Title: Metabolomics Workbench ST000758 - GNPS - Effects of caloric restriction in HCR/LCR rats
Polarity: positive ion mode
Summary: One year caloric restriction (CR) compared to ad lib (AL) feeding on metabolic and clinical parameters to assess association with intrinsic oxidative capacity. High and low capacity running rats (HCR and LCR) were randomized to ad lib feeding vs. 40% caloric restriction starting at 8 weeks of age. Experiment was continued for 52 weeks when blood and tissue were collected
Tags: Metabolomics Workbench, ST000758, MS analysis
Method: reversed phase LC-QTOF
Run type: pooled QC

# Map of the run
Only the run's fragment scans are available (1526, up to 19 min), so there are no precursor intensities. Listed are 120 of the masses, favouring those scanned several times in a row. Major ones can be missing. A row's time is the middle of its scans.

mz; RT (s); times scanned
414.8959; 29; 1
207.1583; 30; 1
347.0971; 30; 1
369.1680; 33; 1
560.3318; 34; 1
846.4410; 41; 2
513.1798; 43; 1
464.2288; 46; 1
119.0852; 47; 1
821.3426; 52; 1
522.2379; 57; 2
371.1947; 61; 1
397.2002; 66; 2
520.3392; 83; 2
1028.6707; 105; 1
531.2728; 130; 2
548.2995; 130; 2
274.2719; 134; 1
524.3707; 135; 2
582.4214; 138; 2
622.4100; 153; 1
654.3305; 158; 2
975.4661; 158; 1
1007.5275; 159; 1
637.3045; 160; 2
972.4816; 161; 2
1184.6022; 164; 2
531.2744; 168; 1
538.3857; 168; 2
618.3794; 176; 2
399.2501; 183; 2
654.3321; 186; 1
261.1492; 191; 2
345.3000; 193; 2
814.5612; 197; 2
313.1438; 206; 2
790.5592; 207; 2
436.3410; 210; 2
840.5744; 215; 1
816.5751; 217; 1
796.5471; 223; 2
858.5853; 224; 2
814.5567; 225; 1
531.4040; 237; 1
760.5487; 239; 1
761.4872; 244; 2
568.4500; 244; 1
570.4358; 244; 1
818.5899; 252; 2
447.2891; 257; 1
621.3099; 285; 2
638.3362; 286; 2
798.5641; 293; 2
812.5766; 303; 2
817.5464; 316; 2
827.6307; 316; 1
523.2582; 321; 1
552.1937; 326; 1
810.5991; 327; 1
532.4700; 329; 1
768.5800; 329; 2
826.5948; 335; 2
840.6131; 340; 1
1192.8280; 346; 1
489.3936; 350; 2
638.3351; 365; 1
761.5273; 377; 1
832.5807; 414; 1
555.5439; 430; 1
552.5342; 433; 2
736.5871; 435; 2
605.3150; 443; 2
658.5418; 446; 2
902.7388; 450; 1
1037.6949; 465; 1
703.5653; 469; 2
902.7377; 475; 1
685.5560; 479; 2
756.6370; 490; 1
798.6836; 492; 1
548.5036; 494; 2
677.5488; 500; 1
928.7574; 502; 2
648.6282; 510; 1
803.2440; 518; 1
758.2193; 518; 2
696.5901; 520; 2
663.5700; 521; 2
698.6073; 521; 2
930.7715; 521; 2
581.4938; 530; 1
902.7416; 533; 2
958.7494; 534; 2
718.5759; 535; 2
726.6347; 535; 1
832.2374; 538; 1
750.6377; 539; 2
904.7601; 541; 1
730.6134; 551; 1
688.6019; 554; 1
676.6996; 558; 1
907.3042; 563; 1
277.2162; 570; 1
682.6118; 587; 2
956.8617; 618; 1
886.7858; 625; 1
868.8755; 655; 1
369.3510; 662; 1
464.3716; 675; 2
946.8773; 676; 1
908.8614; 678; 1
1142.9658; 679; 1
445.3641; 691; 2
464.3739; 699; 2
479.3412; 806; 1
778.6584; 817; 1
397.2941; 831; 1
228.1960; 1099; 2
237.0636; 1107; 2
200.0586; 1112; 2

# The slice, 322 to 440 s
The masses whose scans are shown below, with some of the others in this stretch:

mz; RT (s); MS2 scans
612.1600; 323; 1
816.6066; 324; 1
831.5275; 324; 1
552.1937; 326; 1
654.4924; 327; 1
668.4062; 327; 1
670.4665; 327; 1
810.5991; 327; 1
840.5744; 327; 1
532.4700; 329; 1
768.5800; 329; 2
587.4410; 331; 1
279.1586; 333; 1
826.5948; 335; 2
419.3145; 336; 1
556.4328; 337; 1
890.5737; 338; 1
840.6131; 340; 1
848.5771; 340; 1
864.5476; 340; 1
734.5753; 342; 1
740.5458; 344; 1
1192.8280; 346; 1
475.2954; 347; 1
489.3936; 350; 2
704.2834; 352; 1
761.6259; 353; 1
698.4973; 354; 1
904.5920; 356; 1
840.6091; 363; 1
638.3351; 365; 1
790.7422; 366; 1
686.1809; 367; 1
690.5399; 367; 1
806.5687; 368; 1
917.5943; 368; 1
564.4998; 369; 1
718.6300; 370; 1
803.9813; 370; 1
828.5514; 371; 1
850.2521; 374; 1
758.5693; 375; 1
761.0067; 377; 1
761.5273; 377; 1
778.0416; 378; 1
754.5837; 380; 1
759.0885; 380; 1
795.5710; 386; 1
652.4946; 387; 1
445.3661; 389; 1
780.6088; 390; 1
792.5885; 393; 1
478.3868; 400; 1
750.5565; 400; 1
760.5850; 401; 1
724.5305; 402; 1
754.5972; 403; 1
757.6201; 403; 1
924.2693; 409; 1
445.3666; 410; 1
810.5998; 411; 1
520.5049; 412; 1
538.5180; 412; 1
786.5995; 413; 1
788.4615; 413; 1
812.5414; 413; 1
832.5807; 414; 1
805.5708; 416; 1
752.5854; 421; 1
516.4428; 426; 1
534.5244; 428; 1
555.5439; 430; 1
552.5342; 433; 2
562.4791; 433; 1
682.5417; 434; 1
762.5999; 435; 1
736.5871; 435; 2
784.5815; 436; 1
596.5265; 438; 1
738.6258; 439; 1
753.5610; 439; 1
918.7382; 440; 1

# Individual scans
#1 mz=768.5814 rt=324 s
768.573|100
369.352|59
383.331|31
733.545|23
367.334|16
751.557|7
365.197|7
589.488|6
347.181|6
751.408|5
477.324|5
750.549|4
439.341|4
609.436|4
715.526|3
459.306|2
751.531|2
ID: Neutral losses: NH3 to 751.557, H2O + NH3 to 733.545.

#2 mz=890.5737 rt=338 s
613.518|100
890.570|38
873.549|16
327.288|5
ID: PI 37:4, C46H81O13P, [M+NH4]+; phosphatidylinositol by its class-specific fragments. Only the total of carbons and double bonds is known.

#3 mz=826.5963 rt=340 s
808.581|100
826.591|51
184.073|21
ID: Assigned product ions: 808.581 C46H83NO8P+, 184.073 C5H15NO4P+. Probably PC 38:4;O, C46H84NO9P, as [M+H]+. (p = 0.71)

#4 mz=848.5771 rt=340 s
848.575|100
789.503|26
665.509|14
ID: Neutral losses: C3H9N to 789.503. Probably PC 38:4;O, C46H84NO9P, as [M+Na]+. (p = 0.88)

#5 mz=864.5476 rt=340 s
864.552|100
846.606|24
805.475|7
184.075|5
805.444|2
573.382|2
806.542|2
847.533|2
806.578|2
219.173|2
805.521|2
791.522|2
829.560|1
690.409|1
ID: Elutes with scan 4, and together they fit one molecule, C46H84NO9P, as [M+Na]+ there and [M+K]+ here. So this ion is probably C46H84KNO9P+.

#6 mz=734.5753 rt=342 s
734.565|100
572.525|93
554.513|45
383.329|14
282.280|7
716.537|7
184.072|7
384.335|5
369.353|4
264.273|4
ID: Neutral losses: C6H10O5 (an anhydrohexose) to 572.525, C6H12O6 (a hexose) to 554.513. Level 3: C40H79NO10 | [M+H]+ | HexCer 34:0;O4 or isomer. Compound class: hexosylceramide.

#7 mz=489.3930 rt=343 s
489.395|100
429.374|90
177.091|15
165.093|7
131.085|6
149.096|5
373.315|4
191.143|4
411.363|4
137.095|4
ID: Assigned product ions: 429.374 C29H49O2+, 177.091 C11H13O2+, 131.085 C10H11+. Composition C31H53O4+; not identified further. (p = 0.98)

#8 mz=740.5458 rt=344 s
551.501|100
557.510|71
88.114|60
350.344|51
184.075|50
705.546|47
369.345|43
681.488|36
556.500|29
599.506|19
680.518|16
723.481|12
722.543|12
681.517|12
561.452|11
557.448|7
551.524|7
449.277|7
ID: Assigned product ions: 551.501 C35H67O4+, 350.344 C23H44NO+, 184.075 C12H10NO+. The ion is best explained as C38H79NO10P+.

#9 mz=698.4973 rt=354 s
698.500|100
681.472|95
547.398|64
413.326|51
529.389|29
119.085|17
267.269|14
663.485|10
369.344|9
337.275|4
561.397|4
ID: Neutral losses: NH3 to 681.472. Best ion formula, uncertain: C42H68NO7+. (p = 0.64).
Candidates for C42H64O7 [M+NH4]+, with the chance of each: CCCCCCCCCCCCCCCCCC(=O)OCC(O)C1OC(c2ccc(C)c(C)c2)OC2COC(c3ccc(C)c(C)c3)OC21: 0.23; other: 0.77

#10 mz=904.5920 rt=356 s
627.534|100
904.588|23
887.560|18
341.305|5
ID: Fragment formulas: 887.560 C47H84O13P+, 627.534 C41H71O4+. C47H87NO13P+; most likely C47H83O13P as [M+NH4]+. No structure assigned. (p = 0.99) Likely class: Glycerophospholipids.

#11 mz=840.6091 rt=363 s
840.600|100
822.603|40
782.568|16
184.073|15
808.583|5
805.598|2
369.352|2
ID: Neutral losses: H2O to 822.603, CH4O to 808.583.

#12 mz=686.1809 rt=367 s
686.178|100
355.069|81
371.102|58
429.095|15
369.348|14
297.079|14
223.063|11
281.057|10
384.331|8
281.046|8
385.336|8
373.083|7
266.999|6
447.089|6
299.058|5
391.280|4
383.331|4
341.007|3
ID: Likely siloxane background ion. (p = 0.95)

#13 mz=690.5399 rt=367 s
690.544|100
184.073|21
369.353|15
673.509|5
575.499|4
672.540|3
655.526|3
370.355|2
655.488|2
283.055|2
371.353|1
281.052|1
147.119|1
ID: Assigned product ions: 371.353 C23H47O3+, 369.353 C27H45+, 184.073 C5H15NO4P+. [M+H]+ of PC O-30:1, C38H76NO7P (rule-based lipid annotation).

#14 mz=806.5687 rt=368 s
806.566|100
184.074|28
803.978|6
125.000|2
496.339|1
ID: Fragments: 496.339 C24H51NO7P+, 184.074 C5H15NO4P+, 125.000 C2H6O4P+. [M+H]+ of PC 38:6, C46H80NO8P (rule-based lipid annotation). Sum composition; the individual chains are not resolved.

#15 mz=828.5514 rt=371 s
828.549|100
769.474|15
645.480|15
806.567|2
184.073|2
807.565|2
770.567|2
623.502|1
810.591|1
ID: Comes out with scan 14, and the two masses fit one molecule, C46H80NO8P, as [M+H]+ there and [M+Na]+ here. So this ion is probably C46H80NNaO8P+.

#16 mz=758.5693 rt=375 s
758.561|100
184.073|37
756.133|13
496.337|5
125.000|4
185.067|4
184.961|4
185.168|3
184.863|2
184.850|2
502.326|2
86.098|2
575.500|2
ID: Peaks explained: 575.500 C37H67O4+, 502.326 C26H49NO6P+, 496.337 C24H51NO7P+, 184.073 C5H15NO4P+, 125.000 C2H6O4P+, 86.098 C5H12N+. Level 3: PC 34:2 | C42H80NO8P | [M+H]+.

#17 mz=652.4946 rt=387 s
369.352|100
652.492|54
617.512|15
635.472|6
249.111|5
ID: Assigned product ions: 369.352 C27H45+, 249.111 C14H17O4+. C41H66NO5+; most likely C41H62O5 as [M+NH4]+. No structure assigned. (p = 0.96) Likely class: Steroids and steroid derivatives.

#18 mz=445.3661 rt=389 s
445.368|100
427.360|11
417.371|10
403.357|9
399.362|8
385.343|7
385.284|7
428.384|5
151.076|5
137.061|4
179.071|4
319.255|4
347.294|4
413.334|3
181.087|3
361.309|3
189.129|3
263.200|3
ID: Fragments: 427.360 C29H47O2+, 417.371 C28H49O2+, 403.357 C27H47O2+, 399.362 C28H47O+. Composition C29H49O3+; not identified further. (p = 0.90).
Candidates for C29H48O3 [M+H]+, with the chance of each: CC(=O)Oc1cc(C)c2c(c1)CCC(C)(CCCC(C)CCCC(C)CCCC(C)C)O2: 0.24; CC(=CC(=O)c1c(C)c(O)c(C)c(C)c1O)CCCC(C)CCCC(C)CCCC(C)C: 0.14; Cc1c(OC=O)cc2c(c1C)OC(C)(CCCC(C)CCCC(C)CCCC(C)C)CC2: 0.09; Cc1c(C)c2c(c(C)c1O)C(=O)CC(C)(CCCC(C)CCCC(C)CCCC(C)C)O2: 0.08; CC(=CCC1=C(C)C(=O)C2(C)OC2(C)C1=O)CCCC(C)CCCC(C)CCCC(C)C: 0.06; other: 0.39

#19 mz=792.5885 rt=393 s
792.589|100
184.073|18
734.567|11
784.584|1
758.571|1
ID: Lipid: PC O-38:6 (C46H82NO7P, [M+H]+).

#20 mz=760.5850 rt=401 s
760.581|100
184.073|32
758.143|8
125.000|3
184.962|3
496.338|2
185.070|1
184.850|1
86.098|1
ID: Fragments: 184.073 C5H15NO4P+, 125.000 C2H6O4P+. [M+H]+ of PC 34:1, C42H82NO8P (rule-based lipid annotation).

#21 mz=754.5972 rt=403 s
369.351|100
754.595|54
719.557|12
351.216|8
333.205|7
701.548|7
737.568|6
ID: C47H80NO6+; most likely C47H76O6 as [M+NH4]+. No structure assigned. (p = 1.00). Likely class: Steroids and steroid derivatives.
Candidates for C47H76O6 [M+NH4]+, with the chance of each: CCCCCC(C=CC1C2CC(OO2)C1CC=CCCCC(=O)OC1CCC2(C)C(=CCC3C2CCC2(C)C(C(C)CCCC(C)C)CCC32)C1)OO: 0.09; CCCCCC(O)C=CC1C(=O)CC(O)C1CC(=O)CCCCC(=O)OC1CCC2(C)C(=CCC3C2CCC2(C)C(C(C)CCCC(C)C)CCC32)C1 (in silico): 0.08; CCCCCC=CCC(C=CC1C2CC(OO2)C1CCCC(=O)OC1CCC2(C)C(=CCC3C2CCC2(C)C(C(C)CCCC(C)C)CCC32)C1)OO: 0.06; CCCCCC=CC=CC1CC(C(CC=CCCCC(=O)OC2CCC3(C)C(=CCC4C3CCC3(C)C(C(C)CCCC(C)C)CCC43)C2)OO)OO1: 0.04; other: 0.73

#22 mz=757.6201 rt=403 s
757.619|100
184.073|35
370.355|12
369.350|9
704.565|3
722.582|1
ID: Assigned ions: 722.582 C43H81NO5P+, 184.073 C5H15NO4P+. Lipid: SM 38:2;O2 (C43H85N2O6P, [M+H]+).

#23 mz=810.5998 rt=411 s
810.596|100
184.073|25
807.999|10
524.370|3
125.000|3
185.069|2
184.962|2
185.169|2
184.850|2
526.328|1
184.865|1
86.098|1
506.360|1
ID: PC 38:4, C46H84NO8P, [M+H]+; phosphatidylcholine by its class-specific fragments.

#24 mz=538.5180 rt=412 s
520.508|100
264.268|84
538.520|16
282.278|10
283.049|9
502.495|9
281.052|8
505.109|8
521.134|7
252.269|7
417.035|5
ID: Level 3: Cer 18:1;O2/16:0 | C34H67NO3 | [M+H]+.

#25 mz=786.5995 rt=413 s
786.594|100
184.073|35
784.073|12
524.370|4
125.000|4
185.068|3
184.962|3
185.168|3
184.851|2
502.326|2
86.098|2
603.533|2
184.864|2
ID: Fragments: 524.370 C26H55NO7P+, 184.073 C5H15NO4P+. [M+H]+ of PC 36:2, C44H84NO8P (rule-based lipid annotation).

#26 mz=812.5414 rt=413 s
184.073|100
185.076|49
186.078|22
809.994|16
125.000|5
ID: Fragments: 184.073 C5H15NO4P+, 125.000 C2H6O4P+. C44H79NO10P+; most likely C44H78NO10P as [M+H]+. No structure assigned. (p = 0.84)

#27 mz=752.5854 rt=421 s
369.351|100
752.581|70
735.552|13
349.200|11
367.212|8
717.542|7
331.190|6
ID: Assigned ions: 735.552 C47H75O6+, 369.351 C27H45+. C47H78NO6+; most likely C47H74O6 as [M+NH4]+. No structure assigned. (p = 0.96)

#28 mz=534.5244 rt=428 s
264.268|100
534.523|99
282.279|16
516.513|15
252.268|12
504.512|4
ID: Assigned ions: 516.513 C35H66NO+, 282.279 C18H36NO+, 264.268 C18H34N+. Composition C35H68NO2+; not identified further. (p = 1.00) Likely class: Sphingolipids.

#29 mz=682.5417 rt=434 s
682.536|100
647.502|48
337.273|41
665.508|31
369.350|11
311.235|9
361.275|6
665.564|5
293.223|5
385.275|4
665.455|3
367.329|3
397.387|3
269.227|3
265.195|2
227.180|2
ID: Assigned product ions: 647.502 C43H67O4+, 369.350 C27H45+, 337.273 C21H37O3+. Best ion formula, uncertain: C43H72NO5+.

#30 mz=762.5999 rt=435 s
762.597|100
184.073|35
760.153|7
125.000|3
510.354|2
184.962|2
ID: Fragments: 510.354 C25H53NO7P+, 184.073 C5H15NO4P+, 125.000 C2H6O4P+. Lipid: PC 34:0 (C42H84NO8P, [M+H]+).

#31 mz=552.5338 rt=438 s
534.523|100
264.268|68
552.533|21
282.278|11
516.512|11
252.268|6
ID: Assigned product ions: 534.523 C35H68NO2+, 282.278 C18H36NO+, 264.268 C18H34N+. Fragments are those of a ceramide. Mass fits Cer 18:1;O2/17:0, C35H69NO3, as [M+H]+. Double-bond positions are not determined.

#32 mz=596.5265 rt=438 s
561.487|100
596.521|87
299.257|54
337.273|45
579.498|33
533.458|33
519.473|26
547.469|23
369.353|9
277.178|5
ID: Assigned ions: 579.498 C36H67O5+, 561.487 C36H65O4+, 547.469 C35H63O4+, 533.458 C34H61O4+, 337.273 C21H37O3+, 299.257 C18H35O3+. Lipid: DG 15:0_18:2 (C36H66O5, [M+NH4]+).

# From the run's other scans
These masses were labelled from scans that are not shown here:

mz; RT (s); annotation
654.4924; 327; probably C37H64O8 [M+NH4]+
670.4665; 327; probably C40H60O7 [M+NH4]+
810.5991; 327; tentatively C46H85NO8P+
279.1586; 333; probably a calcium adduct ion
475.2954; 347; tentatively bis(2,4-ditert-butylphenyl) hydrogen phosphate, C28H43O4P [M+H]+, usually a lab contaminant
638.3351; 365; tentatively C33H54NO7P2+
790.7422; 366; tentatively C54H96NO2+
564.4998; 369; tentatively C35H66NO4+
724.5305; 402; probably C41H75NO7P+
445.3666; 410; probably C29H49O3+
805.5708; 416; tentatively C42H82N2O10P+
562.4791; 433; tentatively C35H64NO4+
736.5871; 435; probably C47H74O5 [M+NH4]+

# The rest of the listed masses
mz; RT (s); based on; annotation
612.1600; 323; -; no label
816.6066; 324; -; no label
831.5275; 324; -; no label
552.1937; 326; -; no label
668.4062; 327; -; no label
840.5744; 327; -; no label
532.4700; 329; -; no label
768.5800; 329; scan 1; no label
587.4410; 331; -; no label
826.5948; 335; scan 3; likely PC 38:4;O, C46H84NO9P [M+H]+
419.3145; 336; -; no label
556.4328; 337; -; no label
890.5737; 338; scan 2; PI 37:4, C46H81O13P [M+NH4]+
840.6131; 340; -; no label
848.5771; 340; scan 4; likely PC 38:4;O, C46H84NO9P [M+Na]+
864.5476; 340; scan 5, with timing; probably [M+K]+ of the molecule that gives 848.5771 (likely PC 38:4;O)
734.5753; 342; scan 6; tentatively HexCer 34:0;O4 or an isomer, C40H79NO10 [M+H]+
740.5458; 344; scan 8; C38H79NO10P+
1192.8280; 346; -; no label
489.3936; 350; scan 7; C31H53O4+
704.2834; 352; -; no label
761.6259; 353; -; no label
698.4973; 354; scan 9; tentatively C42H68NO7+
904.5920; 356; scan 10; probably C47H83O13P [M+NH4]+
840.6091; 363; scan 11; no label
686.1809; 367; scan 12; probably a siloxane background ion
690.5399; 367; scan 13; PC O-30:1, C38H76NO7P [M+H]+
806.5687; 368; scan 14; PC 38:6, C46H80NO8P [M+H]+
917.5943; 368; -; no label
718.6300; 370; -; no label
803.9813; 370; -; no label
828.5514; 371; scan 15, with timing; probably [M+Na]+ of the molecule that gives 806.5687 (PC 38:6)
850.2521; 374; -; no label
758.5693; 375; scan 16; PC 34:2, C42H80NO8P [M+H]+
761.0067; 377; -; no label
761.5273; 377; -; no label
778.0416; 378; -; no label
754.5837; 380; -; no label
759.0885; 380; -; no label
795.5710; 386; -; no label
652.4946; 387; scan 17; probably C41H62O5 [M+NH4]+
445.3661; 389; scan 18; C29H49O3+
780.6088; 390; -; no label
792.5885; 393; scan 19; PC O-38:6, C46H82NO7P [M+H]+
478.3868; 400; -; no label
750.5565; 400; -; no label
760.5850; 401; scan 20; PC 34:1, C42H82NO8P [M+H]+
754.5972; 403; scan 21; probably C47H76O6 [M+NH4]+
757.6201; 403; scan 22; SM 38:2;O2, C43H85N2O6P [M+H]+
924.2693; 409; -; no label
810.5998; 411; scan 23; PC 38:4, C46H84NO8P [M+H]+
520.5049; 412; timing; probably [M+H-H2O]+ of the molecule that gives 538.5180 (Cer 18:1;O2/16:0)
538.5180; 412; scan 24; Cer 18:1;O2/16:0, C34H67NO3 [M+H]+
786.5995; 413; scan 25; PC 36:2, C44H84NO8P [M+H]+
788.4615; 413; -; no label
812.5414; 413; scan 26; probably C44H78NO10P [M+H]+
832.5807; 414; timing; probably [M+Na]+ of the molecule that gives 810.5998 (PC 38:4)
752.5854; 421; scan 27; probably C47H74O6 [M+NH4]+
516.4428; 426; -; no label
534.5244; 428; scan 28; C35H68NO2+
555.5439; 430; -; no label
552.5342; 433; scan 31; Cer 18:1;O2/17:0, C35H69NO3 [M+H]+
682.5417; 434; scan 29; tentatively C43H72NO5+
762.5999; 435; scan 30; PC 34:0, C42H84NO8P [M+H]+
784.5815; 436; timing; probably [M+Na]+ of the molecule that gives 762.5999 (PC 34:0)
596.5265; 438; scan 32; DG 15:0_18:2, C36H66O5 [M+NH4]+
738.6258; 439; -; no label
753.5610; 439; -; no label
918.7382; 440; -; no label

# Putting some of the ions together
- At 340 s, 2 masses probably come from one molecule, likely PC 38:4;O (C46H84NO9P): 848.5771 [M+Na]+ and 864.5476 [M+K]+.
- At 368 s, 2 masses probably come from one molecule, PC 38:6 (C46H80NO8P): 806.5687 [M+H]+ and 828.5514 [M+Na]+.
- At 411 s, 2 masses probably come from one molecule, PC 38:4 (C46H84NO8P): 810.5998 [M+H]+ and 832.5807 [M+Na]+.
- At 412 s, 2 masses probably come from one molecule, Cer 18:1;O2/16:0 (C34H67NO3): 538.5180 [M+H]+ and 520.5049 [M+H-H2O]+.
- At 435 s, 2 masses probably come from one molecule, PC 34:0 (C42H84NO8P): 762.5999 [M+H]+ and 784.5815 [M+Na]+.